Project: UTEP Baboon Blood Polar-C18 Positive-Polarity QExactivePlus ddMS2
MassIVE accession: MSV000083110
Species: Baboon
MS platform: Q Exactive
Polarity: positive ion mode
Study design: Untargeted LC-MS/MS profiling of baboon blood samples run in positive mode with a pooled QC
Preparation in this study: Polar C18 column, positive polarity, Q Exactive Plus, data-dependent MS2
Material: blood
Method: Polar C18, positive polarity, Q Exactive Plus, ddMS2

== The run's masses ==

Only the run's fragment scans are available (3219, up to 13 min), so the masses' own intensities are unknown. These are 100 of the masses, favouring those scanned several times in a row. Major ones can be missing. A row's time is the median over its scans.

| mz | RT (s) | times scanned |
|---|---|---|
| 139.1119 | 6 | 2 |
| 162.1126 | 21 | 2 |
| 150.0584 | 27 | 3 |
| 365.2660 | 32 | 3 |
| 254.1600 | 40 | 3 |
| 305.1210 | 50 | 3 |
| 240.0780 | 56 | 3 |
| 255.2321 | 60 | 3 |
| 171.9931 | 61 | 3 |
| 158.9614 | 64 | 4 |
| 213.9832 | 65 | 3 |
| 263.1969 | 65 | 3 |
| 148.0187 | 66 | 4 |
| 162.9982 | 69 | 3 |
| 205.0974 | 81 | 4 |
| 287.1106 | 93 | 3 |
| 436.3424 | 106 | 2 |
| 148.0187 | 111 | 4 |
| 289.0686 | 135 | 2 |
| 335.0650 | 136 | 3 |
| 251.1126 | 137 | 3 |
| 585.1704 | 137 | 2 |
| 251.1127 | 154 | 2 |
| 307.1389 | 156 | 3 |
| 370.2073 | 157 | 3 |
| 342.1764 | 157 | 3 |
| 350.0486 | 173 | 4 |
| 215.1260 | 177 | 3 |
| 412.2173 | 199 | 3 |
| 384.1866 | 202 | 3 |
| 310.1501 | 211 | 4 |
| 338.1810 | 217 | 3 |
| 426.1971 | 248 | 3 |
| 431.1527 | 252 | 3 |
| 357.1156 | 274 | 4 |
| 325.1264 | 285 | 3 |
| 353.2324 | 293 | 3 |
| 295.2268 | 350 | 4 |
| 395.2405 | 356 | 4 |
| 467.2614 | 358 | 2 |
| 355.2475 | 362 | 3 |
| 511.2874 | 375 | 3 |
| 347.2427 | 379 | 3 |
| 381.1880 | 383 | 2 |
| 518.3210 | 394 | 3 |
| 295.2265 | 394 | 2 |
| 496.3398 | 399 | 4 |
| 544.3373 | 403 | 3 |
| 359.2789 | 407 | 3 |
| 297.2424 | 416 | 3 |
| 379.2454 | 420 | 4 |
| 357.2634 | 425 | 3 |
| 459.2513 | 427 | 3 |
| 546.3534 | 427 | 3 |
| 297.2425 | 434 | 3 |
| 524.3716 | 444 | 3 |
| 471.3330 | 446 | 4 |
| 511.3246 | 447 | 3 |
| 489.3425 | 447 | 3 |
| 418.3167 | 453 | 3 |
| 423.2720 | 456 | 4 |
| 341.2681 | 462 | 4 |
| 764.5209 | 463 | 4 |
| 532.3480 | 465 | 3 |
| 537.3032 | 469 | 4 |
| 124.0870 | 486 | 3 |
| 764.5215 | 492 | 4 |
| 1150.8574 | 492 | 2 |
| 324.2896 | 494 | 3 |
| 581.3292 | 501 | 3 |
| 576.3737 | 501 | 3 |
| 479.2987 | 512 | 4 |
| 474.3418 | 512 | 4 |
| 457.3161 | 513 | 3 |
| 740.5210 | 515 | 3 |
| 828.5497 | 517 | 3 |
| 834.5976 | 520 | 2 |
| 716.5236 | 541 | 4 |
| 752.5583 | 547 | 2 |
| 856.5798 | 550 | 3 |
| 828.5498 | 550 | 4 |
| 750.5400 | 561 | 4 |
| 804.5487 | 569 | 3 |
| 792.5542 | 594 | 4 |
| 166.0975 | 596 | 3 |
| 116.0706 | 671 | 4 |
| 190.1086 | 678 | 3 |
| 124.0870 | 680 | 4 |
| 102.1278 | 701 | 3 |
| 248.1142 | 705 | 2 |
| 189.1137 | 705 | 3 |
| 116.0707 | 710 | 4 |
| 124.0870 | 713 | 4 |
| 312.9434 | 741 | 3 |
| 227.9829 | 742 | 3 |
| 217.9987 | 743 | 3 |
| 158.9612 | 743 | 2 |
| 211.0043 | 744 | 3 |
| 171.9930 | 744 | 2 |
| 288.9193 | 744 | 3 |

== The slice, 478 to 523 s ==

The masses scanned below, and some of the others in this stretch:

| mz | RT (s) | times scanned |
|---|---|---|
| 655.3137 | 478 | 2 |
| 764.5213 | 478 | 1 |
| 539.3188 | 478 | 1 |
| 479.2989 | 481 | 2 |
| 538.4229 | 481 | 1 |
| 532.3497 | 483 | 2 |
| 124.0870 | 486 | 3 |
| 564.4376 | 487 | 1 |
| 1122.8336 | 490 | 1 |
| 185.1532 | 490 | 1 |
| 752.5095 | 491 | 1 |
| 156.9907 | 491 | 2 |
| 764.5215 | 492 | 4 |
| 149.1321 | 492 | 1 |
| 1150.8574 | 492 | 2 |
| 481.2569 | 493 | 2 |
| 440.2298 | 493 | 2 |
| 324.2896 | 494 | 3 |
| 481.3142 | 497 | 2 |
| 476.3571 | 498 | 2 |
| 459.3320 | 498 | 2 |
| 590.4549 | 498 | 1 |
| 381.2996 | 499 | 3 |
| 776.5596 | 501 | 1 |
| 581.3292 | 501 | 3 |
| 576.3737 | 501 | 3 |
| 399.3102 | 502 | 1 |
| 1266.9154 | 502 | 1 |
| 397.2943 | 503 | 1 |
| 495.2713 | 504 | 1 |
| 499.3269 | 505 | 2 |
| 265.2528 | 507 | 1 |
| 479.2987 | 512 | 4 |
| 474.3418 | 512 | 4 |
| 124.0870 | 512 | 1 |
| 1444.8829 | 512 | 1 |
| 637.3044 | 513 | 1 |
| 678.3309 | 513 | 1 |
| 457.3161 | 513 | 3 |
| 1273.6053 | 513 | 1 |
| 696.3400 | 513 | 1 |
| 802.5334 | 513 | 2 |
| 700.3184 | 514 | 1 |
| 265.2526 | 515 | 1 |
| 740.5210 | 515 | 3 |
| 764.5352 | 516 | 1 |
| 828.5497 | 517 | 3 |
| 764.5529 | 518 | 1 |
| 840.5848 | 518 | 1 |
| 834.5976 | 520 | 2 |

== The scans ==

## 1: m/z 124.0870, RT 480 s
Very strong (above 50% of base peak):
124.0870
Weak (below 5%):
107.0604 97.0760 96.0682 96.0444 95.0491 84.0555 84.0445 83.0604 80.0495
Ion formula C6H10N3+; adduct and structure open. Confidence 1.00. Likely class: Diazines.
Peaks:
80.0495 = C5H6N+
83.0604 = C4H7N2+
84.0555 = C3H6N3+
97.0760 = C5H9N2+
107.0604 = C6H7N2+
124.0870 = C6H10N3+ precursor

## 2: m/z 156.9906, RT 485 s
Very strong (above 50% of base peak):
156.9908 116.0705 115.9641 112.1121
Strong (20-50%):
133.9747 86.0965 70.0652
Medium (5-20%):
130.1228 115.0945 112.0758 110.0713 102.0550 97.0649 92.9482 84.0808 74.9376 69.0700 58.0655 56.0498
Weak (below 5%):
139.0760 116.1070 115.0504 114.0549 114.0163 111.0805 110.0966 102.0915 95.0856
Formula: undetermined. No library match.

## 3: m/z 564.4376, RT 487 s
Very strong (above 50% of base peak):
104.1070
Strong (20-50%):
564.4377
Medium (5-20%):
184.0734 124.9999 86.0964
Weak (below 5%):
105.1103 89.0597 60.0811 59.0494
Likely formula C30H62NO6P ([M+H]+, ion C30H63NO6P+). Confidence 0.94. Likely class: Glycerophospholipids.
Peaks:
59.0494 = C3H7O+
60.0811 = C3H10N+
86.0964 = C5H12N+
104.1070 = C5H14NO+
124.9999 = C2H6O4P+
184.0734 = C5H15NO4P+
564.4377 = C30H63NO6P+ precursor

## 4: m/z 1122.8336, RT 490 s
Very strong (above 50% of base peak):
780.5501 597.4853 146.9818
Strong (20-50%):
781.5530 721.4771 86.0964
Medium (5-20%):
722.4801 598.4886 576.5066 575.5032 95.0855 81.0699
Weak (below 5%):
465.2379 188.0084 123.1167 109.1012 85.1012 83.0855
Low-mass fragments fit 95.0855 C7H11+, 86.0964 C5H12N+, 81.0699 C6H9+. Formula: undetermined. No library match.

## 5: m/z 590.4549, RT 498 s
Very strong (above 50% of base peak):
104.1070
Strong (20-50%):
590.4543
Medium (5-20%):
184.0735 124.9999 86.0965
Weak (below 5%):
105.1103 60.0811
A weak lead: LPC O-24:2, C32H64NO6P, [M+H]+. Confidence 0.66.
Peaks:
60.0811 = C3H10N+
86.0965 = C5H12N+
104.1070 = C5H14NO+
124.9999 = C2H6O4P+
184.0735 = C5H15NO4P+
590.4543 = C32H65NO6P+ precursor

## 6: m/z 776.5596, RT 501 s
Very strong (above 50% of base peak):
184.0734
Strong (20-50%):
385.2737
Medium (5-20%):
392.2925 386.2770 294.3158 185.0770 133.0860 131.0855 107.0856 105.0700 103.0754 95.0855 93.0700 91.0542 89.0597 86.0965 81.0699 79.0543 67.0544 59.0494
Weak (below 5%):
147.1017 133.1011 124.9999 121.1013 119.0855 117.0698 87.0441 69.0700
Best ion formula, uncertain: C45H79NO7P+. Confidence 0.85. Likely class: Glycerophospholipids.
Peaks:
59.0494 = C3H7O+
67.0544 = C5H7+
69.0700 = C5H9+
79.0543 = C6H7+
81.0699 = C6H9+
86.0965 = C5H12N+
91.0542 = C7H7+
93.0700 = C7H9+
95.0855 = C7H11+
103.0754 = C5H11O2+
105.0700 = C8H9+
107.0856 = C8H11+
119.0855 = C9H11+
124.9999 = C2H6O4P+
131.0855 = C10H11+
184.0734 = C5H15NO4P+
294.3158 = C20H40N+
385.2737 = C25H37O3+
392.2925 = C20H43NO4P+

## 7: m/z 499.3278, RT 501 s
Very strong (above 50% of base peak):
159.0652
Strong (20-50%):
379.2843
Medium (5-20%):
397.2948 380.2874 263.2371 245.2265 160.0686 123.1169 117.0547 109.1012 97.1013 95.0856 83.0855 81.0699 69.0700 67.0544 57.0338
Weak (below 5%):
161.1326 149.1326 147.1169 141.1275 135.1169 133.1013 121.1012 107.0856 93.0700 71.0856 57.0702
Likely formula C27H46O8 ([M+H]+, ion C27H47O8+). Confidence 0.98.
Peaks:
57.0338 = C3H5O+
57.0702 = C4H9+
67.0544 = C5H7+
69.0700 = C5H9+
71.0856 = C5H11+
81.0699 = C6H9+
83.0855 = C6H11+
95.0856 = C7H11+
97.1013 = C7H13+
107.0856 = C8H11+
109.1012 = C8H13+
117.0547 = C5H9O3+
121.1012 = C9H13+
123.1169 = C9H15+
159.0652 = C7H11O4+
245.2265 = C18H29+
263.2371 = C18H31O+
379.2843 = C23H39O4+
397.2948 = C23H41O5+
Structure candidates for C27H46O8 [M+H]+, most likely first:
2,3-diacetyloxypropyl 12-acetyloxyoctadec-9-enoate, CCCCCCC(CC=CCCCCCCCC(=O)OCC(COC(C)=O)OC(C)=O)OC(C)=O, p=26%
2,3-diacetyloxypropyl (E)-3-acetyloxyoctadec-9-enoate, CCCCCCCCC=CCCCCCC(CC(=O)OCC(COC(C)=O)OC(C)=O)OC(C)=O, p=6%
something else, p=68%

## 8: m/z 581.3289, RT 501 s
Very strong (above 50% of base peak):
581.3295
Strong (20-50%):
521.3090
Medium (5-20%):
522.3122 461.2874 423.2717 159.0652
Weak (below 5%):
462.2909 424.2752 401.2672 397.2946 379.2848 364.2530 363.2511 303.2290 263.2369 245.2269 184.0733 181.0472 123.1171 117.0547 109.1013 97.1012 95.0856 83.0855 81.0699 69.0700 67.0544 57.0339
Likely formula C29H50O10 ([M+Na]+, ion C29H50NaO10+). Confidence 0.97.
Peaks:
81.0699 = C6H9+
95.0856 = C7H11+
109.1013 = C8H13+
159.0652 = C7H11O4+
303.2290 = C18H32NaO2+
363.2511 = C20H36NaO4+
379.2848 = C23H39O4+
423.2717 = C22H40NaO6+
461.2874 = C25H42NaO6+
521.3090 = C27H46NaO8+
581.3295 = C29H50NaO10+ precursor

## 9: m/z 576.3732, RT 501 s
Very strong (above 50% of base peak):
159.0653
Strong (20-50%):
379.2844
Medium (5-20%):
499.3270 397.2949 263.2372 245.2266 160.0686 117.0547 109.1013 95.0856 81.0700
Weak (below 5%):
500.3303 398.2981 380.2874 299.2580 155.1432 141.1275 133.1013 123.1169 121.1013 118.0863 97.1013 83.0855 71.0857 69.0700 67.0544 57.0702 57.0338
Appears at about the same time as scan 8, and the two masses fit one molecule, C29H50O10, as [M+Na]+ there and [M+NH4]+ here. Tentatively 2,3-diacetyloxypropyl 9,10-diacetyloxyoctadecanoate, CCCCCCCCC(OC(C)=O)C(CCCCCCCC(=O)OCC(COC(C)=O)OC(C)=O)OC(C)=O or a related isomer (C29H50O10, [M+NH4]+). Confidence 0.51.
Peaks:
57.0338 = C3H5O+
81.0700 = C6H9+
95.0856 = C7H11+
109.1013 = C8H13+
117.0547 = C5H9O3+
159.0653 = C7H11O4+
245.2266 = C18H29+
263.2372 = C18H31O+
379.2844 = C23H39O4+
397.2949 = C23H41O5+
499.3270 = C27H47O8+
Structure candidates for C29H50O10 [M+NH4]+, most likely first:
2,3-diacetyloxypropyl 9,10-diacetyloxyoctadecanoate, CCCCCCCCC(OC(C)=O)C(CCCCCCCC(=O)OCC(COC(C)=O)OC(C)=O)OC(C)=O, p=11%
1,3-diacetyloxypropan-2-yl 9,10-diacetyloxyoctadecanoate, CCCCCCCCC(OC(C)=O)C(CCCCCCCC(=O)OC(COC(C)=O)COC(C)=O)OC(C)=O, p=3%
something else, p=86%

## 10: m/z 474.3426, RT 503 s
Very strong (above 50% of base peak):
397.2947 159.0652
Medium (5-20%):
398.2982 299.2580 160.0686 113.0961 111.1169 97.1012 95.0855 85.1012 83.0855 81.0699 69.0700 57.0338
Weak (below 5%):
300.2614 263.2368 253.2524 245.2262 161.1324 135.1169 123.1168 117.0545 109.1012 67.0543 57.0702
Likely formula C25H44O7 ([M+NH4]+, ion C25H48NO7+). Confidence 0.96. Likely class: Glycerolipids.
Peaks:
57.0338 = C3H5O+
69.0700 = C5H9+
81.0699 = C6H9+
83.0855 = C6H11+
85.1012 = C6H13+
95.0855 = C7H11+
97.1012 = C7H13+
111.1169 = C8H15+
113.0961 = C7H13O+
159.0652 = C7H11O4+
299.2580 = C18H35O3+
397.2947 = C23H41O5+

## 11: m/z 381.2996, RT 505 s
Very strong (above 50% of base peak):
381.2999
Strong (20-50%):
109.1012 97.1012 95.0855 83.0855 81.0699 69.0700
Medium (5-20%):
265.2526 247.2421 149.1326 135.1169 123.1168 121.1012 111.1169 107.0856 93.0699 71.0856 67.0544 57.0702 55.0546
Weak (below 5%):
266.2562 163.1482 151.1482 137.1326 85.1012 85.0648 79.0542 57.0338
Ion formula C23H41O4+; adduct and structure open. Confidence 1.00. Likely class: Glycerolipids. Possibly formed in the source.
Peaks:
55.0546 = C4H7+
57.0338 = C3H5O+
57.0702 = C4H9+
67.0544 = C5H7+
69.0700 = C5H9+
71.0856 = C5H11+
79.0542 = C6H7+
81.0699 = C6H9+
83.0855 = C6H11+
85.0648 = C5H9O+
85.1012 = C6H13+
93.0699 = C7H9+
95.0855 = C7H11+
97.1012 = C7H13+
107.0856 = C8H11+
109.1012 = C8H13+
111.1169 = C8H15+
121.1012 = C9H13+
123.1168 = C9H15+
135.1169 = C10H15+
137.1326 = C10H17+
149.1326 = C11H17+
151.1482 = C11H19+
163.1482 = C12H19+
247.2421 = C18H31+
265.2526 = C18H33O+
381.2999 = C23H41O4+ precursor

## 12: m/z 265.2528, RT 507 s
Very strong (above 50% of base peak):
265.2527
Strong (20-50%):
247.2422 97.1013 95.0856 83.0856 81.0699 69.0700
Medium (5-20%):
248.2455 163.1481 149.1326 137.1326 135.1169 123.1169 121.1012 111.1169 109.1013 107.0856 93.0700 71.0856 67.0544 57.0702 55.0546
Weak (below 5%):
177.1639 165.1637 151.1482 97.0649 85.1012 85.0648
Ion formula C18H33O+; adduct and structure open. Confidence 1.00. Likely class: Fatty Acyls.
Peaks:
55.0546 = C4H7+
57.0702 = C4H9+
67.0544 = C5H7+
69.0700 = C5H9+
71.0856 = C5H11+
81.0699 = C6H9+
83.0856 = C6H11+
85.0648 = C5H9O+
85.1012 = C6H13+
93.0700 = C7H9+
95.0856 = C7H11+
97.0649 = C6H9O+
97.1013 = C7H13+
107.0856 = C8H11+
109.1013 = C8H13+
111.1169 = C8H15+
121.1012 = C9H13+
123.1169 = C9H15+
135.1169 = C10H15+
137.1326 = C10H17+
149.1326 = C11H17+
151.1482 = C11H19+
163.1481 = C12H19+
165.1637 = C12H21+
177.1639 = C13H21+
247.2422 = C18H31+
265.2527 = C18H33O+ precursor

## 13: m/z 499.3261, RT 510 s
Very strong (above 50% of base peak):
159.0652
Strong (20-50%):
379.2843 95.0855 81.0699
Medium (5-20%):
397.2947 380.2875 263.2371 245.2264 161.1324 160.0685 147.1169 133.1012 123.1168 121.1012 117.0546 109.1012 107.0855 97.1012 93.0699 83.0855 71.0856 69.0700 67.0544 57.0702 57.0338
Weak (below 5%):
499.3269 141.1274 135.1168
Likely formula C27H46O8 ([M+H]+, ion C27H47O8+). Confidence 0.98. Likely class: Glycerolipids.
Peaks:
57.0338 = C3H5O+
57.0702 = C4H9+
67.0544 = C5H7+
69.0700 = C5H9+
71.0856 = C5H11+
81.0699 = C6H9+
83.0855 = C6H11+
93.0699 = C7H9+
95.0855 = C7H11+
97.1012 = C7H13+
107.0855 = C8H11+
109.1012 = C8H13+
117.0546 = C5H9O3+
121.1012 = C9H13+
123.1168 = C9H15+
133.1012 = C10H13+
135.1168 = C10H15+
141.1274 = C9H17O+
147.1169 = C11H15+
159.0652 = C7H11O4+
161.1324 = C12H17+
245.2264 = C18H29+
263.2371 = C18H31O+
379.2843 = C23H39O4+
397.2947 = C23H41O5+
499.3269 = C27H47O8+ precursor
Structure candidates for C27H46O8 [M+H]+, most likely first:
2,3-diacetyloxypropyl 12-acetyloxyoctadec-9-enoate, CCCCCCC(CC=CCCCCCCCC(=O)OCC(COC(C)=O)OC(C)=O)OC(C)=O, p=26%
2,3-diacetyloxypropyl (E)-3-acetyloxyoctadec-9-enoate, CCCCCCCCC=CCCCCCC(CC(=O)OCC(COC(C)=O)OC(C)=O)OC(C)=O, p=6%
something else, p=68%

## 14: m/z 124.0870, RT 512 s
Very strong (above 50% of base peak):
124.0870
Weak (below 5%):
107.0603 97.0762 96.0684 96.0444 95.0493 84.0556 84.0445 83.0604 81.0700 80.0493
Ion formula C6H10N3+; adduct and structure open. Confidence 1.00. Likely class: Diazines.
Peaks:
80.0493 = C5H6N+
83.0604 = C4H7N2+
84.0556 = C3H6N3+
97.0762 = C5H9N2+
107.0603 = C6H7N2+
124.0870 = C6H10N3+ precursor

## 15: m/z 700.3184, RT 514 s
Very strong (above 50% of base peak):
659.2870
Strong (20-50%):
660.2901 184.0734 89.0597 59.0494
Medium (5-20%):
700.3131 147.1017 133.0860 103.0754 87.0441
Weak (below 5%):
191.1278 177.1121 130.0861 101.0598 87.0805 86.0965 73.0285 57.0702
Low-mass fragments fit 147.1017 C7H15O3+, 133.0860 C6H13O3+, 103.0754 C5H11O2+, 89.0597 C4H9O2+, 87.0441 C4H7O2+, 59.0494 C3H7O+. Often a marker: 89.0597 (polyethylene glycol unit); isomers are possible. Formula: undetermined. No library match.

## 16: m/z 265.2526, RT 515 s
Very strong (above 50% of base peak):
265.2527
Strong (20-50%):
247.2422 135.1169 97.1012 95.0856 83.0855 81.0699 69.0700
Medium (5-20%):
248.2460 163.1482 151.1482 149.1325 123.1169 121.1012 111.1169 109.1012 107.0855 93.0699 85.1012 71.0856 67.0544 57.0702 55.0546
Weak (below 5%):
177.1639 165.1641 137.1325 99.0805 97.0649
Ion formula C18H33O+; adduct and structure open. Confidence 1.00. Likely class: Fatty Acyls.
Peaks:
55.0546 = C4H7+
57.0702 = C4H9+
67.0544 = C5H7+
69.0700 = C5H9+
71.0856 = C5H11+
81.0699 = C6H9+
83.0855 = C6H11+
85.1012 = C6H13+
93.0699 = C7H9+
95.0856 = C7H11+
97.0649 = C6H9O+
97.1012 = C7H13+
99.0805 = C6H11O+
107.0855 = C8H11+
109.1012 = C8H13+
111.1169 = C8H15+
121.1012 = C9H13+
123.1169 = C9H15+
135.1169 = C10H15+
137.1325 = C10H17+
149.1325 = C11H17+
151.1482 = C11H19+
163.1482 = C12H19+
165.1641 = C12H21+
177.1639 = C13H21+
247.2422 = C18H31+
265.2527 = C18H33O+ precursor

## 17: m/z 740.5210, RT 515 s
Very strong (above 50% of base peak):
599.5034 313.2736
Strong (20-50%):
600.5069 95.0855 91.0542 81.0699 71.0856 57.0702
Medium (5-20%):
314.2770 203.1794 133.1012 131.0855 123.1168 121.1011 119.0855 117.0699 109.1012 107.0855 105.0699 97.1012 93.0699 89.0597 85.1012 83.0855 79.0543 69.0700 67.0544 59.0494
phosphatidylethanolamine; PE 36:4; C41H74NO8P; [M+H]+.
Peaks:
57.0702 = C4H9+
59.0494 = C3H7O+
67.0544 = C5H7+
69.0700 = C5H9+
71.0856 = C5H11+
79.0543 = C6H7+
81.0699 = C6H9+
83.0855 = C6H11+
85.1012 = C6H13+
91.0542 = C7H7+
93.0699 = C7H9+
95.0855 = C7H11+
97.1012 = C7H13+
105.0699 = C8H9+
107.0855 = C8H11+
109.1012 = C8H13+
117.0699 = C9H9+
119.0855 = C9H11+
121.1011 = C9H13+
123.1168 = C9H15+
131.0855 = C10H11+
133.1012 = C10H13+
203.1794 = C15H23+
313.2736 = C19H37O3+
599.5034 = C39H67O4+

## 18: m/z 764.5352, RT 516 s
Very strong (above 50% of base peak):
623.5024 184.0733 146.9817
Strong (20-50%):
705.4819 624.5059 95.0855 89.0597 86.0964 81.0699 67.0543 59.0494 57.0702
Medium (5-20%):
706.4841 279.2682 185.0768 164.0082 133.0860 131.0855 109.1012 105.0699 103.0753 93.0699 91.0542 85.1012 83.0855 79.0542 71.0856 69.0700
Low-mass fragments fit 133.0860 C6H13O3+, 131.0855 C10H11+, 109.1012 C8H13+, 105.0699 C8H9+, 103.0753 C5H11O2+, 95.0855 C7H11+, 93.0699 C7H9+, 91.0542 C7H7+, 89.0597 C4H9O2+, 86.0964 C5H12N+, 85.1012 C6H13+, 83.0855 C6H11+, 81.0699 C6H9+, 79.0542 C6H7+, 71.0856 C5H11+, 69.0700 C5H9+, 67.0543 C5H7+, 59.0494 C3H7O+, 57.0702 C4H9+. Often a marker: 133.0860 (polyethylene glycol unit), 91.0542 (benzyl or tropylium), 89.0597 (polyethylene glycol unit); isomers are possible. Formula: undetermined. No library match.

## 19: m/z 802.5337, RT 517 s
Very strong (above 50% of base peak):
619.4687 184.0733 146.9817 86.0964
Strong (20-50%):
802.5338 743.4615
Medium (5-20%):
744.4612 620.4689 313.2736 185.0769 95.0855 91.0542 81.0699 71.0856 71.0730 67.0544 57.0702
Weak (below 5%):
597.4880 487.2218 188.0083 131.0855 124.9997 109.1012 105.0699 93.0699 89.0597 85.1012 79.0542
Ion formula C44H78NNaO8P+; adduct and structure open. Confidence 0.97. Likely class: Glycerophospholipids.
Peaks:
57.0702 = C4H9+
67.0544 = C5H7+
71.0856 = C5H11+
79.0542 = C6H7+
81.0699 = C6H9+
85.1012 = C6H13+
86.0964 = C5H12N+
91.0542 = C7H7+
93.0699 = C7H9+
95.0855 = C7H11+
146.9817 = C2H5NaO4P+
313.2736 = C19H37O3+
743.4615 = C41H69NaO8P+
744.4612 = C40H68NNaO8P+
802.5338 = C44H78NNaO8P+ precursor

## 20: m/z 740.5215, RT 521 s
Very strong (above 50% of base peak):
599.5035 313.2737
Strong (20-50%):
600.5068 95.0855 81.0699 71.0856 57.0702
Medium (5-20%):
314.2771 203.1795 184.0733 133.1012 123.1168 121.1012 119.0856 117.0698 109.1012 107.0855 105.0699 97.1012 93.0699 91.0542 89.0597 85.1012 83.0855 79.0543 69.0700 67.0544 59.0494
Ion formula C41H75NO8P+; adduct and structure open. Confidence 1.00.
Peaks:
57.0702 = C4H9+
59.0494 = C3H7O+
67.0544 = C5H7+
69.0700 = C5H9+
71.0856 = C5H11+
79.0543 = C6H7+
81.0699 = C6H9+
83.0855 = C6H11+
85.1012 = C6H13+
91.0542 = C7H7+
93.0699 = C7H9+
95.0855 = C7H11+
97.1012 = C7H13+
105.0699 = C8H9+
107.0855 = C8H11+
109.1012 = C8H13+
117.0698 = C9H9+
119.0856 = C9H11+
121.1012 = C9H13+
123.1168 = C9H15+
133.1012 = C10H13+
184.0733 = C5H15NO4P+
203.1795 = C15H23+
313.2737 = C19H37O3+
599.5035 = C39H67O4+

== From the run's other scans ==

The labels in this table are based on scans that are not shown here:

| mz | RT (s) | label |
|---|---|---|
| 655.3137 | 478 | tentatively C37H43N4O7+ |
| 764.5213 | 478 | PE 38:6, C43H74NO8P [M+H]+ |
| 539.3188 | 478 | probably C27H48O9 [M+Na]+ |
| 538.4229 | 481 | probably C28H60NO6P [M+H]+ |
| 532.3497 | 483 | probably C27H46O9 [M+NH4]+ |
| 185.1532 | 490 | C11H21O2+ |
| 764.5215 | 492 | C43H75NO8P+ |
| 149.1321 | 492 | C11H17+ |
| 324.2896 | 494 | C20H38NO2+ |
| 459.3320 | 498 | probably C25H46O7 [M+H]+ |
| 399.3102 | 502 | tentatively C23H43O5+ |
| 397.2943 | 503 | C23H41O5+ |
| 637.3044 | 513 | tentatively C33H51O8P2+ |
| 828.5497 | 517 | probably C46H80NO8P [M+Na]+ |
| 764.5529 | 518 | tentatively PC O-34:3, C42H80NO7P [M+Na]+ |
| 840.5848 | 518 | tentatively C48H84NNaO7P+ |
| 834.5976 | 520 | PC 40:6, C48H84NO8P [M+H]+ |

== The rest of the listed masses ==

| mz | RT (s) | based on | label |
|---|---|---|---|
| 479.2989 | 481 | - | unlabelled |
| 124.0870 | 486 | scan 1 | C6H10N3+ |
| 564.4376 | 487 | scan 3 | probably C30H62NO6P [M+H]+ |
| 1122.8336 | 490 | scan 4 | unlabelled |
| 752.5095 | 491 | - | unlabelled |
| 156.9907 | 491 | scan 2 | unlabelled |
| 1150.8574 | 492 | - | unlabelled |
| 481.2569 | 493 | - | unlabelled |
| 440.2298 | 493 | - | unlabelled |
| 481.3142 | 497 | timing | probably [M+Na]+ of the molecule that gives 459.3320 (C25H46O7) |
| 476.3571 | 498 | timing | probably [M+NH4]+ of the molecule that gives 459.3320 (C25H46O7) |
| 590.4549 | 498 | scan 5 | tentatively LPC O-24:2, C32H64NO6P [M+H]+ |
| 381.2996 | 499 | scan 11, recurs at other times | C23H41O4+ (perhaps background, or a peak's tail) |
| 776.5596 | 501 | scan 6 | tentatively C45H79NO7P+ |
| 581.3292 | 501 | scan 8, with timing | probably [M+Na]+ of the molecule that gives 576.3737 (C29H50O10) |
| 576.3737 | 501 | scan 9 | tentatively 2,3-diacetyloxypropyl 9,10-diacetyloxyoctadecanoate or an isomer, C29H50O10 [M+NH4]+ |
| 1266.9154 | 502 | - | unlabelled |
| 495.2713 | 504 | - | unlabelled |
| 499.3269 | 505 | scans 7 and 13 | probably C27H46O8 [M+H]+ |
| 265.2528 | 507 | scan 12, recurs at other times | C18H33O+ (perhaps background, or a peak's tail) |
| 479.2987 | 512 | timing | probably [M+Na]+ of the molecule that gives 474.3418 (C25H44O7) |
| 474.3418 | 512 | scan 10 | probably C25H44O7 [M+NH4]+ |
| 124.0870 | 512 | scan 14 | C6H10N3+ |
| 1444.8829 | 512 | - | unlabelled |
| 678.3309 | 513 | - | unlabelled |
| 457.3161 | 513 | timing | probably [M+H]+ of the molecule that gives 474.3418 (C25H44O7) |
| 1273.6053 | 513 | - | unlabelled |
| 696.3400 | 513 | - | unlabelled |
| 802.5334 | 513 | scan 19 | C44H78NNaO8P+ |
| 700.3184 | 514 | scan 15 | unlabelled |
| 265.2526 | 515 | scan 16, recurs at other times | C18H33O+ (perhaps background, or a peak's tail) |
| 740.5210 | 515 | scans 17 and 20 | PE 36:4, C41H74NO8P [M+H]+ |
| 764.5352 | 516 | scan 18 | unlabelled |

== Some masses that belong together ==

- At 498 s, 3 masses probably come from one molecule, C25H46O7: 459.3320 [M+H]+, 481.3142 [M+Na]+ and 476.3571 [M+NH4]+.
- At 501 s, 2 masses probably come from one molecule, tentatively 2,3-diacetyloxypropyl 9,10-diacetyloxyoctadecanoate or an isomer (C29H50O10): 576.3737 [M+NH4]+ and 581.3292 [M+Na]+.
- At 512 s, 3 masses probably come from one molecule, C25H44O7: 474.3418 [M+NH4]+, 457.3161 [M+H]+ and 479.2987 [M+Na]+.